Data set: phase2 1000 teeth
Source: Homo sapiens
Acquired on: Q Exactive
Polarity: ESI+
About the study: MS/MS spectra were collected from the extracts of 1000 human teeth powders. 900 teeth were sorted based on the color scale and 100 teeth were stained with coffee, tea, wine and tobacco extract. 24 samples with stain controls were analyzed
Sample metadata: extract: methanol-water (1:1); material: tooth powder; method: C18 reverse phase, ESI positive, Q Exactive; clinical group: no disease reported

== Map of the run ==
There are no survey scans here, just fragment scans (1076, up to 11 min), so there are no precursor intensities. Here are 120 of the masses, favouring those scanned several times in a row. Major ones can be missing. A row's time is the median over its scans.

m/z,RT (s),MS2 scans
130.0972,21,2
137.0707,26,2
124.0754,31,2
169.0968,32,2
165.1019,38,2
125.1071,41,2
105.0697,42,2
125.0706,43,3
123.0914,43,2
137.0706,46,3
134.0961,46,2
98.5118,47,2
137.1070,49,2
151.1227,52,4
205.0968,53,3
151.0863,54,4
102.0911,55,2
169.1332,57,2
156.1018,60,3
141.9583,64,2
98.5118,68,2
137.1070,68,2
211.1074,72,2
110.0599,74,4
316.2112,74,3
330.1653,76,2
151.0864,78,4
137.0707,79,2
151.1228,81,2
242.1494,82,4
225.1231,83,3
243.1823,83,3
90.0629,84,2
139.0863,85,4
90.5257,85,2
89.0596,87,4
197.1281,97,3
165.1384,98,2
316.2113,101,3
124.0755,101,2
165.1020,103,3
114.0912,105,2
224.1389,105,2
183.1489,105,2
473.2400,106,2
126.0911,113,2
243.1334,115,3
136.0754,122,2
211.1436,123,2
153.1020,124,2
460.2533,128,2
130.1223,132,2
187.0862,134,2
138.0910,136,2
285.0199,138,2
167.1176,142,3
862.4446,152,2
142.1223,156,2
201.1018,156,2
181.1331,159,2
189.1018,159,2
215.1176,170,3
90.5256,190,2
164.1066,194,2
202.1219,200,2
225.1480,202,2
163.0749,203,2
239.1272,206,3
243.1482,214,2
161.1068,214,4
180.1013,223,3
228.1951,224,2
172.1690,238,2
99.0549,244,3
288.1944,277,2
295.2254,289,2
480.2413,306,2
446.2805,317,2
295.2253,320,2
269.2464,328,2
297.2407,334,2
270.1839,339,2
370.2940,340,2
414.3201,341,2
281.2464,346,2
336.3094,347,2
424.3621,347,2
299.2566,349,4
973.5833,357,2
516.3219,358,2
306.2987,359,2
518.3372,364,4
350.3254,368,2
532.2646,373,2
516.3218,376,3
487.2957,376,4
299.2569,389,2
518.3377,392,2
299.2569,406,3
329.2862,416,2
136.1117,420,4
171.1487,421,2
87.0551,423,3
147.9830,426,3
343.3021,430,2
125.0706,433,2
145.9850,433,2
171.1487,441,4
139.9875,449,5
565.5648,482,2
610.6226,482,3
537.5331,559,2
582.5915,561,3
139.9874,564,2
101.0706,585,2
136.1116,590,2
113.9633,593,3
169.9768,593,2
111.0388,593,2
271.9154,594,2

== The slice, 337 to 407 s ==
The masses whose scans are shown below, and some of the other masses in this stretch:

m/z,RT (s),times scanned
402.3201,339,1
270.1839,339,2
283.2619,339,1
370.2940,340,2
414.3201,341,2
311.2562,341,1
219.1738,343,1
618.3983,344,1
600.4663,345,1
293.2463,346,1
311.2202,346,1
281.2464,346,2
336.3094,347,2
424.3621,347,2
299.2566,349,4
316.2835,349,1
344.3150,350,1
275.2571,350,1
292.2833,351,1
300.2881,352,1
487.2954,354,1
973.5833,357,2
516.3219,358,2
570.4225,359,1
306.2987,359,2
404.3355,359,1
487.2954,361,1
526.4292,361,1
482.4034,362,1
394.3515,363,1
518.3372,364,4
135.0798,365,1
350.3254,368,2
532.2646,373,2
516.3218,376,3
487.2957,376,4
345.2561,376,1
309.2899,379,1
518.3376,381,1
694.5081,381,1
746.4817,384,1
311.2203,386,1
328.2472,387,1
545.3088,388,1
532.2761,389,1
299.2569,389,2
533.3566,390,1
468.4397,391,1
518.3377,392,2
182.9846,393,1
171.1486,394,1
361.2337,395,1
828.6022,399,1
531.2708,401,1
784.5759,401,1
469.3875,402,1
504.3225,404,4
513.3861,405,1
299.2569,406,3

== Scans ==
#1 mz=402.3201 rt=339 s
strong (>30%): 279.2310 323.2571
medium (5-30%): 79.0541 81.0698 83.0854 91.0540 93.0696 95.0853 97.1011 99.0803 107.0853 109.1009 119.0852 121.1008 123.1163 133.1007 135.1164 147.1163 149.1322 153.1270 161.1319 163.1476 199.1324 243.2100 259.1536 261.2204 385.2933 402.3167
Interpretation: C22H44NO5+; most likely C22H40O5 as [M+NH4]+. No structure assigned. Confidence 0.96. Class: Fatty Acyls.
Structure candidates for C22H40O5 [M+NH4]+, most likely first: 7% CCCCCC=CCC1OC1CCCCCCCC(=O)OCCOCCO (in silico); 3% CCCCCC1OC1CC=CCCCCCCCC(=O)OCCOCCO (in silico); 90% none of these
Assigned peaks: 402.3167 C22H44NO5+ precursor; 385.2933 C22H41O5+ (loss of NH3); 323.2571 C20H35O3+; 259.1536 C13H23O5+; 199.1324 C11H19O3+; 163.1476 C12H19+; 161.1319 C12H17+; 153.1270 C10H17O+; 149.1322 C11H17+; 147.1163 C11H15+; 135.1164 C10H15+; 133.1007 C10H13+; 123.1163 C9H15+; 121.1008 C9H13+; 119.0852 C9H11+; 109.1009 C8H13+; 107.0853 C8H11+; 99.0803 C6H11O+; 97.1011 C7H13+; 95.0853 C7H11+; 93.0696 C7H9+; 91.0540 C7H7+; 83.0854 C6H11+; 81.0698 C6H9+; 79.0541 C6H7+

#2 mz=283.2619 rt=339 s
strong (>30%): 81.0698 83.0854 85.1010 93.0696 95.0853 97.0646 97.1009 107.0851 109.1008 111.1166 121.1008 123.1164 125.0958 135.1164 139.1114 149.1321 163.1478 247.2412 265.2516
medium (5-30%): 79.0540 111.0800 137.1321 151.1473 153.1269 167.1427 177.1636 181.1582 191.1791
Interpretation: Level 3: C18H34O2 | [M+H]+ | FA 18:1 or isomer. The chain is known only by its carbons and double bonds. Class: fatty acid.
Assigned peaks: 265.2516 C18H33O+ (loss of H2O); 247.2412 C18H31+ (loss of 2 H2O); 167.1427 C11H19O+; 151.1473 C11H19+; 149.1321 C11H17+; 139.1114 C9H15O+; 137.1321 C10H17+; 135.1164 C10H15+; 125.0958 C8H13O+; 123.1164 C9H15+; 121.1008 C9H13+; 111.1166 C8H15+; 111.0800 C7H11O+; 109.1008 C8H13+; 107.0851 C8H11+; 97.1009 C7H13+; 97.0646 C6H9O+; 95.0853 C7H11+; 93.0696 C7H9+; 85.1010 C6H13+; 83.0854 C6H11+; 81.0698 C6H9+; 79.0540 C6H7+

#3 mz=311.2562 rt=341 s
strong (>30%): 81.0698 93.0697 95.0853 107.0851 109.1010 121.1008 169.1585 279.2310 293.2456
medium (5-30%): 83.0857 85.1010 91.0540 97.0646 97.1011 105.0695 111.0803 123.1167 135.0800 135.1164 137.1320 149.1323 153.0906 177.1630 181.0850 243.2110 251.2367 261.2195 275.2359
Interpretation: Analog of FA 20:2; mass difference +1.9793, +O -CH2. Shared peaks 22, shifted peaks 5. Ion C19H35O3+, neutral C19H34O3. Treat the relationship as a lead only.
Assigned peaks: 293.2456 C19H33O2+ (loss of H2O); 275.2359 C19H31O+ (loss of 2 H2O); 177.1630 C13H21+; 153.0906 C9H13O2+; 149.1323 C11H17+; 137.1320 C10H17+; 135.1164 C10H15+; 135.0800 C9H11O+; 123.1167 C9H15+; 121.1008 C9H13+; 111.0803 C7H11O+; 109.1010 C8H13+; 107.0851 C8H11+; 105.0695 C8H9+; 97.1011 C7H13+; 97.0646 C6H9O+; 95.0853 C7H11+; 93.0697 C7H9+; 91.0540 C7H7+; 85.1010 C6H13+; 83.0857 C6H11+; 81.0698 C6H9+

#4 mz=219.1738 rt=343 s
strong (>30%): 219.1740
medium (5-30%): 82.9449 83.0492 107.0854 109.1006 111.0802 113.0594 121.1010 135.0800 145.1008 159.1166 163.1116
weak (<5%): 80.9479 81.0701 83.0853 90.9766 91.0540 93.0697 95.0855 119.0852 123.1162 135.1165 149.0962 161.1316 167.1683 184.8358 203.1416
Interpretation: C15H23O+; most likely C15H22O as [M+H]+. No structure assigned. Confidence 0.77.
Assigned peaks: 219.1740 C15H23O+ precursor; 203.1416 C14H19O+ (loss of CH4); 163.1116 C11H15O+ (loss of C4H8); 161.1316 C12H17+ (loss of C3H6O); 159.1166 C12H15+ (loss of C3H8O); 149.0962 C10H13O+ (loss of C5H10); 145.1008 C11H13+ (loss of C4H10O); 135.1165 C10H15+ (loss of C5H8O); 135.0800 C9H11O+ (loss of C6H12); 123.1162 C9H15+ (loss of C6H8O); 121.1010 C9H13+ (loss of C6H10O); 119.0852 C9H11+; 111.0802 C7H11O+; 109.1006 C8H13+; 107.0854 C8H11+; 95.0855 C7H11+; 93.0697 C7H9+; 91.0540 C7H7+; 83.0853 C6H11+; 83.0492 C5H7O+; 81.0701 C6H9+

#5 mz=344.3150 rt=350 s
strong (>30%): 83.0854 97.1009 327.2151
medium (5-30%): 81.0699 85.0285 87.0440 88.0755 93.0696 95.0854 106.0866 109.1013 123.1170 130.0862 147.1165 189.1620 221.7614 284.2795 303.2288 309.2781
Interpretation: Ion formula C20H42NO3+; adduct and structure open. Confidence 0.98.
Assigned peaks: 309.2781 C20H37O2+ (loss of H2O + NH3); 147.1165 C11H15+; 123.1170 C9H15+; 109.1013 C8H13+; 97.1009 C7H13+; 95.0854 C7H11+; 93.0696 C7H9+; 87.0440 C4H7O2+; 85.0285 C4H5O2+; 83.0854 C6H11+; 81.0699 C6H9+

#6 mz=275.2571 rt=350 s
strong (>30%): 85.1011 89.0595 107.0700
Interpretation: Ion formula C16H35O3+; adduct and structure open. Confidence 1.00.
Assigned peaks: 107.0700 C4H11O3+; 85.1011 C6H13+

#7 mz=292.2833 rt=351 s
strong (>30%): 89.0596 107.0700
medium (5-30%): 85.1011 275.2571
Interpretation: Tentatively 2-(2-dodecoxyethoxy)ethanol, CCCCCCCCCCCCOCCOCCO or a related isomer (C16H34O3, [M+NH4]+). Confidence 0.54. Class: Organooxygen compounds.
Assigned peaks: 275.2571 C16H35O3+ (loss of NH3); 107.0700 C4H11O3+; 85.1011 C6H13+

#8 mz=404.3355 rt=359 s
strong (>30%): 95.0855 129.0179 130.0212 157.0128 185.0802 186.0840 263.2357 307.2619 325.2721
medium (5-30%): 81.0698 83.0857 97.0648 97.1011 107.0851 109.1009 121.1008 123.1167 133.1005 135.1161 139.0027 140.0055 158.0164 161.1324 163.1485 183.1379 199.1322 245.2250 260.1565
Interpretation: C22H46NO5+; most likely C22H42O5 as [M+NH4]+. No structure assigned. Confidence 0.97.
Structure candidates for C22H42O5 [M+NH4]+, most likely first: 18% 2-(2-hydroxyethoxy)ethyl (Z,12R)-12-hydroxyoctadec-9-enoate, CCCCCCC(O)CC=CCCCCCCCC(=O)OCCOCCO; 82% none of these
Assigned peaks: 325.2721 C20H37O3+; 307.2619 C20H35O2+; 199.1322 C11H19O3+; 185.0802 C9H13O4+; 183.1379 C11H19O2+; 163.1485 C12H19+; 161.1324 C12H17+; 135.1161 C10H15+; 133.1005 C10H13+; 129.0179 C5H5O4+; 123.1167 C9H15+; 121.1008 C9H13+; 109.1009 C8H13+; 107.0851 C8H11+; 97.1011 C7H13+; 97.0648 C6H9O+; 95.0855 C7H11+; 83.0857 C6H11+; 81.0698 C6H9+

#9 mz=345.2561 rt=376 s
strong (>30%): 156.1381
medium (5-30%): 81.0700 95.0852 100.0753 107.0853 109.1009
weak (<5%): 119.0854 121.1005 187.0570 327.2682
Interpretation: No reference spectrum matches. No confident formula. Small ions: 156.1381 C9H18NO+, 109.1009 C8H13+, 107.0853 C8H11+, 95.0852 C7H11+, 81.0700 C6H9+.

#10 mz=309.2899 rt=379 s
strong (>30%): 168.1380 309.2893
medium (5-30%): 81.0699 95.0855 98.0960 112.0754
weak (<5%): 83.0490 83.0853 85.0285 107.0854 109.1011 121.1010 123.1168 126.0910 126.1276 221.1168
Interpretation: C19H37N2O+; most likely C19H36N2O as [M+H]+. No structure assigned. Confidence 0.94.
Assigned peaks: 309.2893 C19H37N2O+ precursor; 168.1380 C10H18NO+; 112.0754 C6H10NO+; 109.1011 C8H13+; 98.0960 C6H12N+; 95.0855 C7H11+; 83.0853 C6H11+; 81.0699 C6H9+

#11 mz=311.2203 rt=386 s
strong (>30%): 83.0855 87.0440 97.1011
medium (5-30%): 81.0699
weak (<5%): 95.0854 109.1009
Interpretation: Tentative composition C18H31O4+. Confidence 0.73.
Assigned peaks: 97.1011 C7H13+; 95.0854 C7H11+; 87.0440 C4H7O2+; 83.0855 C6H11+; 81.0699 C6H9+

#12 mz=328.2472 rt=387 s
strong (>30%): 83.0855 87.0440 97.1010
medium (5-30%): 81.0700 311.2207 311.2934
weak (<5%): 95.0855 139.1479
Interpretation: Ion formula C18H34NO4+; adduct and structure open. Confidence 1.00.
Assigned peaks: 311.2207 C18H31O4+ (loss of NH3); 139.1479 C10H19+; 97.1010 C7H13+; 95.0855 C7H11+; 87.0440 C4H7O2+; 83.0855 C6H11+; 81.0700 C6H9+

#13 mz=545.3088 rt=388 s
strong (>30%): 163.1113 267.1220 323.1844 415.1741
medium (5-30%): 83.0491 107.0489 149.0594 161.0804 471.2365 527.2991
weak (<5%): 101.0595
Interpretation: Ion formula C31H45O8+; adduct and structure open. Confidence 1.00. Class: Benzene and substituted derivatives.
Assigned peaks: 527.2991 C31H43O7+ (loss of H2O); 471.2365 C27H35O7+ (loss of C4H10O); 415.1741 C23H27O7+; 323.1844 C18H27O5+; 267.1220 C14H19O5+; 163.1113 C11H15O+; 161.0804 C7H13O4+; 149.0594 C9H9O2+; 107.0489 C7H7O+; 101.0595 C5H9O2+; 83.0491 C5H7O+

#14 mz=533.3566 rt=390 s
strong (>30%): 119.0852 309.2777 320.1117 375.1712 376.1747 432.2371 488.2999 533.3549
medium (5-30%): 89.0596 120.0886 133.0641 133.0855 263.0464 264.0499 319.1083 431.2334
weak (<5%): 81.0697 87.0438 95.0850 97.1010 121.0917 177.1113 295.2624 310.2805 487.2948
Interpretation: Tentative composition C30H49N2O6+. This ion alone may not settle the call. Confidence 0.55.
Assigned peaks: 533.3549 C30H49N2O6+ precursor; 488.2999 C28H42NO6+ (loss of C2H7N); 432.2371 C24H34NO6+; 376.1747 C20H26NO6+; 320.1117 C16H18NO6+; 309.2777 C20H37O2+; 264.0499 C12H10NO6+; 133.0641 C9H9O+; 119.0852 C9H11+; 87.0438 C4H7O2+; 81.0697 C6H9+

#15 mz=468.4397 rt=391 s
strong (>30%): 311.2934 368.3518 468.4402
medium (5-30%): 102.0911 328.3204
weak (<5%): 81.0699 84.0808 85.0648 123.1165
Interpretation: [M+H]+ of C29H57NO3; probably CCCCCCCCCCCCCCCCCC(=O)OCCN1C(C)(C)CC(O)CC1(C)C or a near isomer. Confidence 0.71. Class: Fatty Acyls.
Assigned peaks: 468.4402 C29H58NO3+ precursor; 368.3518 C23H46NO2+; 328.3204 C20H42NO2+; 311.2934 C20H39O2+; 123.1165 C9H15+; 102.0911 C5H12NO+; 85.0648 C5H9O+; 81.0699 C6H9+

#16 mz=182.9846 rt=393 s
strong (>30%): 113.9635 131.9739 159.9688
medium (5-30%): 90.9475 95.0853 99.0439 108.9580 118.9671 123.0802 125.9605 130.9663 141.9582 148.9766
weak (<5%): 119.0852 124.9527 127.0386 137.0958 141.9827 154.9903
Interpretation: Likely inorganic or metal-containing ion. Confidence 0.80.

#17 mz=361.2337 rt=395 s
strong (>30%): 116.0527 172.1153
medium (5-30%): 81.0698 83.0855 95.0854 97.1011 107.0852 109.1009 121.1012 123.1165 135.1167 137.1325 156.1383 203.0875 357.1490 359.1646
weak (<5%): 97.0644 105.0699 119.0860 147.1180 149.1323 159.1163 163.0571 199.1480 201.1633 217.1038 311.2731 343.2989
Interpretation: Tentative composition C18H37N2OS2+. Confidence 0.57.
Structure candidates for C18H36N2OS2 [M+H]+, most likely first: 14% CCCCN(CCCC)C(=S)OC(=S)N(CCCC)CCCC (in silico); 86% none of these
Assigned peaks: 172.1153 C9H18NS+; 163.0571 C10H11S+; 156.1383 C9H18NO+; 149.1323 C11H17+; 137.1325 C10H17+; 135.1167 C10H15+; 123.1165 C9H15+; 121.1012 C9H13+; 116.0527 C5H10NS+; 109.1009 C8H13+; 107.0852 C8H11+; 97.1011 C7H13+; 95.0854 C7H11+; 83.0855 C6H11+; 81.0698 C6H9+

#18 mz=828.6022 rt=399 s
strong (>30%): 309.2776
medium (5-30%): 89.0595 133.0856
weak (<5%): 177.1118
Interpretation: Tentatively CCCCCCCCC=CCCCCCCCC(=O)OCCOCCOCCOCCOCCOCCOCCOCCOCCOCCOCCOCCO or a related isomer (C42H82O14, [M+NH4]+). Confidence 0.68.
Assigned peaks: 309.2776 C20H37O2+; 133.0856 C6H13O3+; 89.0595 C4H9O2+

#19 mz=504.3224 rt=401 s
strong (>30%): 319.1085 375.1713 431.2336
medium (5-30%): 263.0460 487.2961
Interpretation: [M+NH4]+ of C29H43O4P; best candidate, uncertain: CC(C)(C)c1cc2c(c(C(C)(C)C)c1)OP(=O)(O)Oc1c(cc(C(C)(C)C)cc1C(C)(C)C)C2. Confidence 0.63.
Structure candidates for C29H43O4P [M+NH4]+, most likely first: 63% CC(C)(C)c1cc2c(c(C(C)(C)C)c1)OP(=O)(O)Oc1c(cc(C(C)(C)C)cc1C(C)(C)C)C2; 37% none of these
Assigned peaks: 487.2961 C29H44O4P+ (loss of NH3); 431.2336 C25H36O4P+ (loss of C4H11N); 375.1713 C21H28O4P+; 319.1085 C17H20O4P+; 263.0460 C13H12O4P+

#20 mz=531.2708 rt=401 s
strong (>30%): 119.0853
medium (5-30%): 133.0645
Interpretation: Tentative composition C31H40NaO6+. This ion alone may not settle the call. Confidence 0.65.
Assigned peaks: 133.0645 C9H9O+; 119.0853 C9H11+

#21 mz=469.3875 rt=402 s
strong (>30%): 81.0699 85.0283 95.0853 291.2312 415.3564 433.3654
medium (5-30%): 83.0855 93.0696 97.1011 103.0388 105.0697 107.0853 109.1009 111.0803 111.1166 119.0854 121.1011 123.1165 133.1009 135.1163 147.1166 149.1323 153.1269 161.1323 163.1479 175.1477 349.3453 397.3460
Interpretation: Tentative composition C28H53O5+. Confidence 0.71.
Assigned peaks: 433.3654 C28H49O3+ (loss of 2 H2O); 415.3564 C28H47O2+ (loss of 3 H2O); 397.3460 C28H45O+; 349.3453 C24H45O+; 175.1477 C13H19+; 163.1479 C12H19+; 161.1323 C12H17+; 153.1269 C10H17O+; 149.1323 C11H17+; 147.1166 C11H15+; 135.1163 C10H15+; 133.1009 C10H13+; 123.1165 C9H15+; 121.1011 C9H13+; 119.0854 C9H11+; 111.1166 C8H15+; 111.0803 C7H11O+; 109.1009 C8H13+; 107.0853 C8H11+; 105.0697 C8H9+; 103.0388 C4H7O3+; 97.1011 C7H13+; 95.0853 C7H11+; 93.0696 C7H9+; 85.0283 C4H5O2+; 83.0855 C6H11+; 81.0699 C6H9+

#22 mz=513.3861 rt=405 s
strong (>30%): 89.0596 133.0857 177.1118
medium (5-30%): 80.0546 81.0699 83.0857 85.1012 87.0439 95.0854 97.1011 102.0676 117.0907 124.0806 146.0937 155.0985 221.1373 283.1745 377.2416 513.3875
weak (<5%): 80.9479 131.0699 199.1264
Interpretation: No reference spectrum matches. No confident formula. Small ions: 133.0857 C6H13O3+, 97.1011 C7H13+, 95.0854 C7H11+, 89.0596 C4H9O2+, 87.0439 C4H7O2+, 85.1012 C6H13+, 83.0857 C6H11+, 81.0699 C6H9+. Often a marker: 133.0857 (polyethylene glycol unit), 89.0596 (polyethylene glycol unit); isomers are possible.

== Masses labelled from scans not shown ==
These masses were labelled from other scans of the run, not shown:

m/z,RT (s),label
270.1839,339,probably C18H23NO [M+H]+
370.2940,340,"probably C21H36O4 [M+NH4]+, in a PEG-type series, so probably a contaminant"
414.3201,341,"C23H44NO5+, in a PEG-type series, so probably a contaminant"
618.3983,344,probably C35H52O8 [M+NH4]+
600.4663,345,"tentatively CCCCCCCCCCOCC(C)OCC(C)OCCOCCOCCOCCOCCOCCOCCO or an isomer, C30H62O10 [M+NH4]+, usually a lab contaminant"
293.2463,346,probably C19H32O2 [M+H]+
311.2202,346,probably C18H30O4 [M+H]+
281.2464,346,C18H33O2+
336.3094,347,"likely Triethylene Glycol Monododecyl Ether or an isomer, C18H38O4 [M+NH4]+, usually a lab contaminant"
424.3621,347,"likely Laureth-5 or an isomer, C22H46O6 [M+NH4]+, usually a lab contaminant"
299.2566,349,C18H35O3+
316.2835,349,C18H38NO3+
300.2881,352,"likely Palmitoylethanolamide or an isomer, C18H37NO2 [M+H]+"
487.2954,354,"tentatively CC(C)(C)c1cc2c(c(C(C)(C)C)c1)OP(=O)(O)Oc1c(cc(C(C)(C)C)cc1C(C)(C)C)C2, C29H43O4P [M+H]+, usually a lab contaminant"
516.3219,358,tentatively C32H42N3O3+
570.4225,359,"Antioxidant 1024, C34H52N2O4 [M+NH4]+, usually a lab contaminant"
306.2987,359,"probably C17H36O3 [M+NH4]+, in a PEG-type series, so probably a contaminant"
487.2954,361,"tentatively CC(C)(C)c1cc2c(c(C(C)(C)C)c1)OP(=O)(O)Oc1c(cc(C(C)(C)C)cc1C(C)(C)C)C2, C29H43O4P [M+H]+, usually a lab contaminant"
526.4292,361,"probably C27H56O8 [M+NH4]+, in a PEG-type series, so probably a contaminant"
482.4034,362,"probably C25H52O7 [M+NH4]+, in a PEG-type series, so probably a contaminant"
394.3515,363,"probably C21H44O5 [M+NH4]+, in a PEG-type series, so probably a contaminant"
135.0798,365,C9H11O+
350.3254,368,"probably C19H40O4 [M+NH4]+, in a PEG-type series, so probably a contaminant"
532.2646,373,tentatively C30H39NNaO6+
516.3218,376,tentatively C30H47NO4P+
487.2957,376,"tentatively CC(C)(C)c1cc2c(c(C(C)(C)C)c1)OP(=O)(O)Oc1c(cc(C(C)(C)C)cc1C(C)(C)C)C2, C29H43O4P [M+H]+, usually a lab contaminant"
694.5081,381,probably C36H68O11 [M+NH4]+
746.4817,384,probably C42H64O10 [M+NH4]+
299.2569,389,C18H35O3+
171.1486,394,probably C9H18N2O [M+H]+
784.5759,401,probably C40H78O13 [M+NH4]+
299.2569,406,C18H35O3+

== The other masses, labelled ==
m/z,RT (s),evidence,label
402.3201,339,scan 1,probably C22H40O5 [M+NH4]+
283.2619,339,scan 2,"tentatively FA 18:1 or an isomer, C18H34O2 [M+H]+"
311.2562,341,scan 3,C19H35O3+
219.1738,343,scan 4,probably C15H22O [M+H]+
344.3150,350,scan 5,C20H42NO3+
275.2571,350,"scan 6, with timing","probably [M+H]+ of the molecule that gives 292.2833 (tentatively 2-(2-dodecoxyethoxy)ethanol or an isomer), usually a lab contaminant"
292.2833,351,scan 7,"tentatively 2-(2-dodecoxyethoxy)ethanol or an isomer, C16H34O3 [M+NH4]+, usually a lab contaminant"
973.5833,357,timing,"probably [2M+H]+ of the molecule that gives 487.2954 (C29H43O4P), usually a lab contaminant"
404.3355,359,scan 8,probably C22H42O5 [M+NH4]+
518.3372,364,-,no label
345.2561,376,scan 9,no label
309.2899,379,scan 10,probably C19H36N2O [M+H]+
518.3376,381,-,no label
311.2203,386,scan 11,tentatively C18H31O4+
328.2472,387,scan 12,C18H34NO4+
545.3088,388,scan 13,C31H45O8+
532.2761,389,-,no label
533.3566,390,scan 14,tentatively C30H49N2O6+
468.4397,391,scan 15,"likely CCCCCCCCCCCCCCCCCC(=O)OCCN1C(C)(C)CC(O)CC1(C)C or an isomer, C29H57NO3 [M+H]+, usually a lab contaminant"
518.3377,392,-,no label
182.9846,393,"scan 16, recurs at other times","probably an inorganic or metal-containing ion (perhaps background, or a peak's tail)"
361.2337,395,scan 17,tentatively C18H37N2OS2+
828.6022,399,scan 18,"tentatively CCCCCCCCC=CCCCCCCCC(=O)OCCOCCOCCOCCOCCOCCOCCOCCOCCOCCOCCOCCO or an isomer, C42H82O14 [M+NH4]+, usually a lab contaminant"
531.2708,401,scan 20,tentatively C31H40NaO6+
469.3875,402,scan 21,tentatively C28H53O5+
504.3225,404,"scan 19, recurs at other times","tentatively CC(C)(C)c1cc2c(c(C(C)(C)C)c1)OP(=O)(O)Oc1c(cc(C(C)(C)C)cc1C(C)(C)C)C2, C29H43O4P [M+NH4]+, usually a lab contaminant (perhaps background, or a peak's tail)"
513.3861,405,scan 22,no label

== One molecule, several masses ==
- At 351 s, 2 masses probably come from one molecule, tentatively 2-(2-dodecoxyethoxy)ethanol or an isomer (C16H34O3), usually a lab contaminant: 292.2833 [M+NH4]+ and 275.2571 [M+H]+.
- At 354 s, 2 masses probably come from one molecule, tentatively CC(C)(C)c1cc2c(c(C(C)(C)C)c1)OP(=O)(O)Oc1c(cc(C(C)(C)C)cc1C(C)(C)C)C2 (C29H43O4P), usually a lab contaminant: 487.2954 [M+H]+ and 973.5833 [2M+H]+.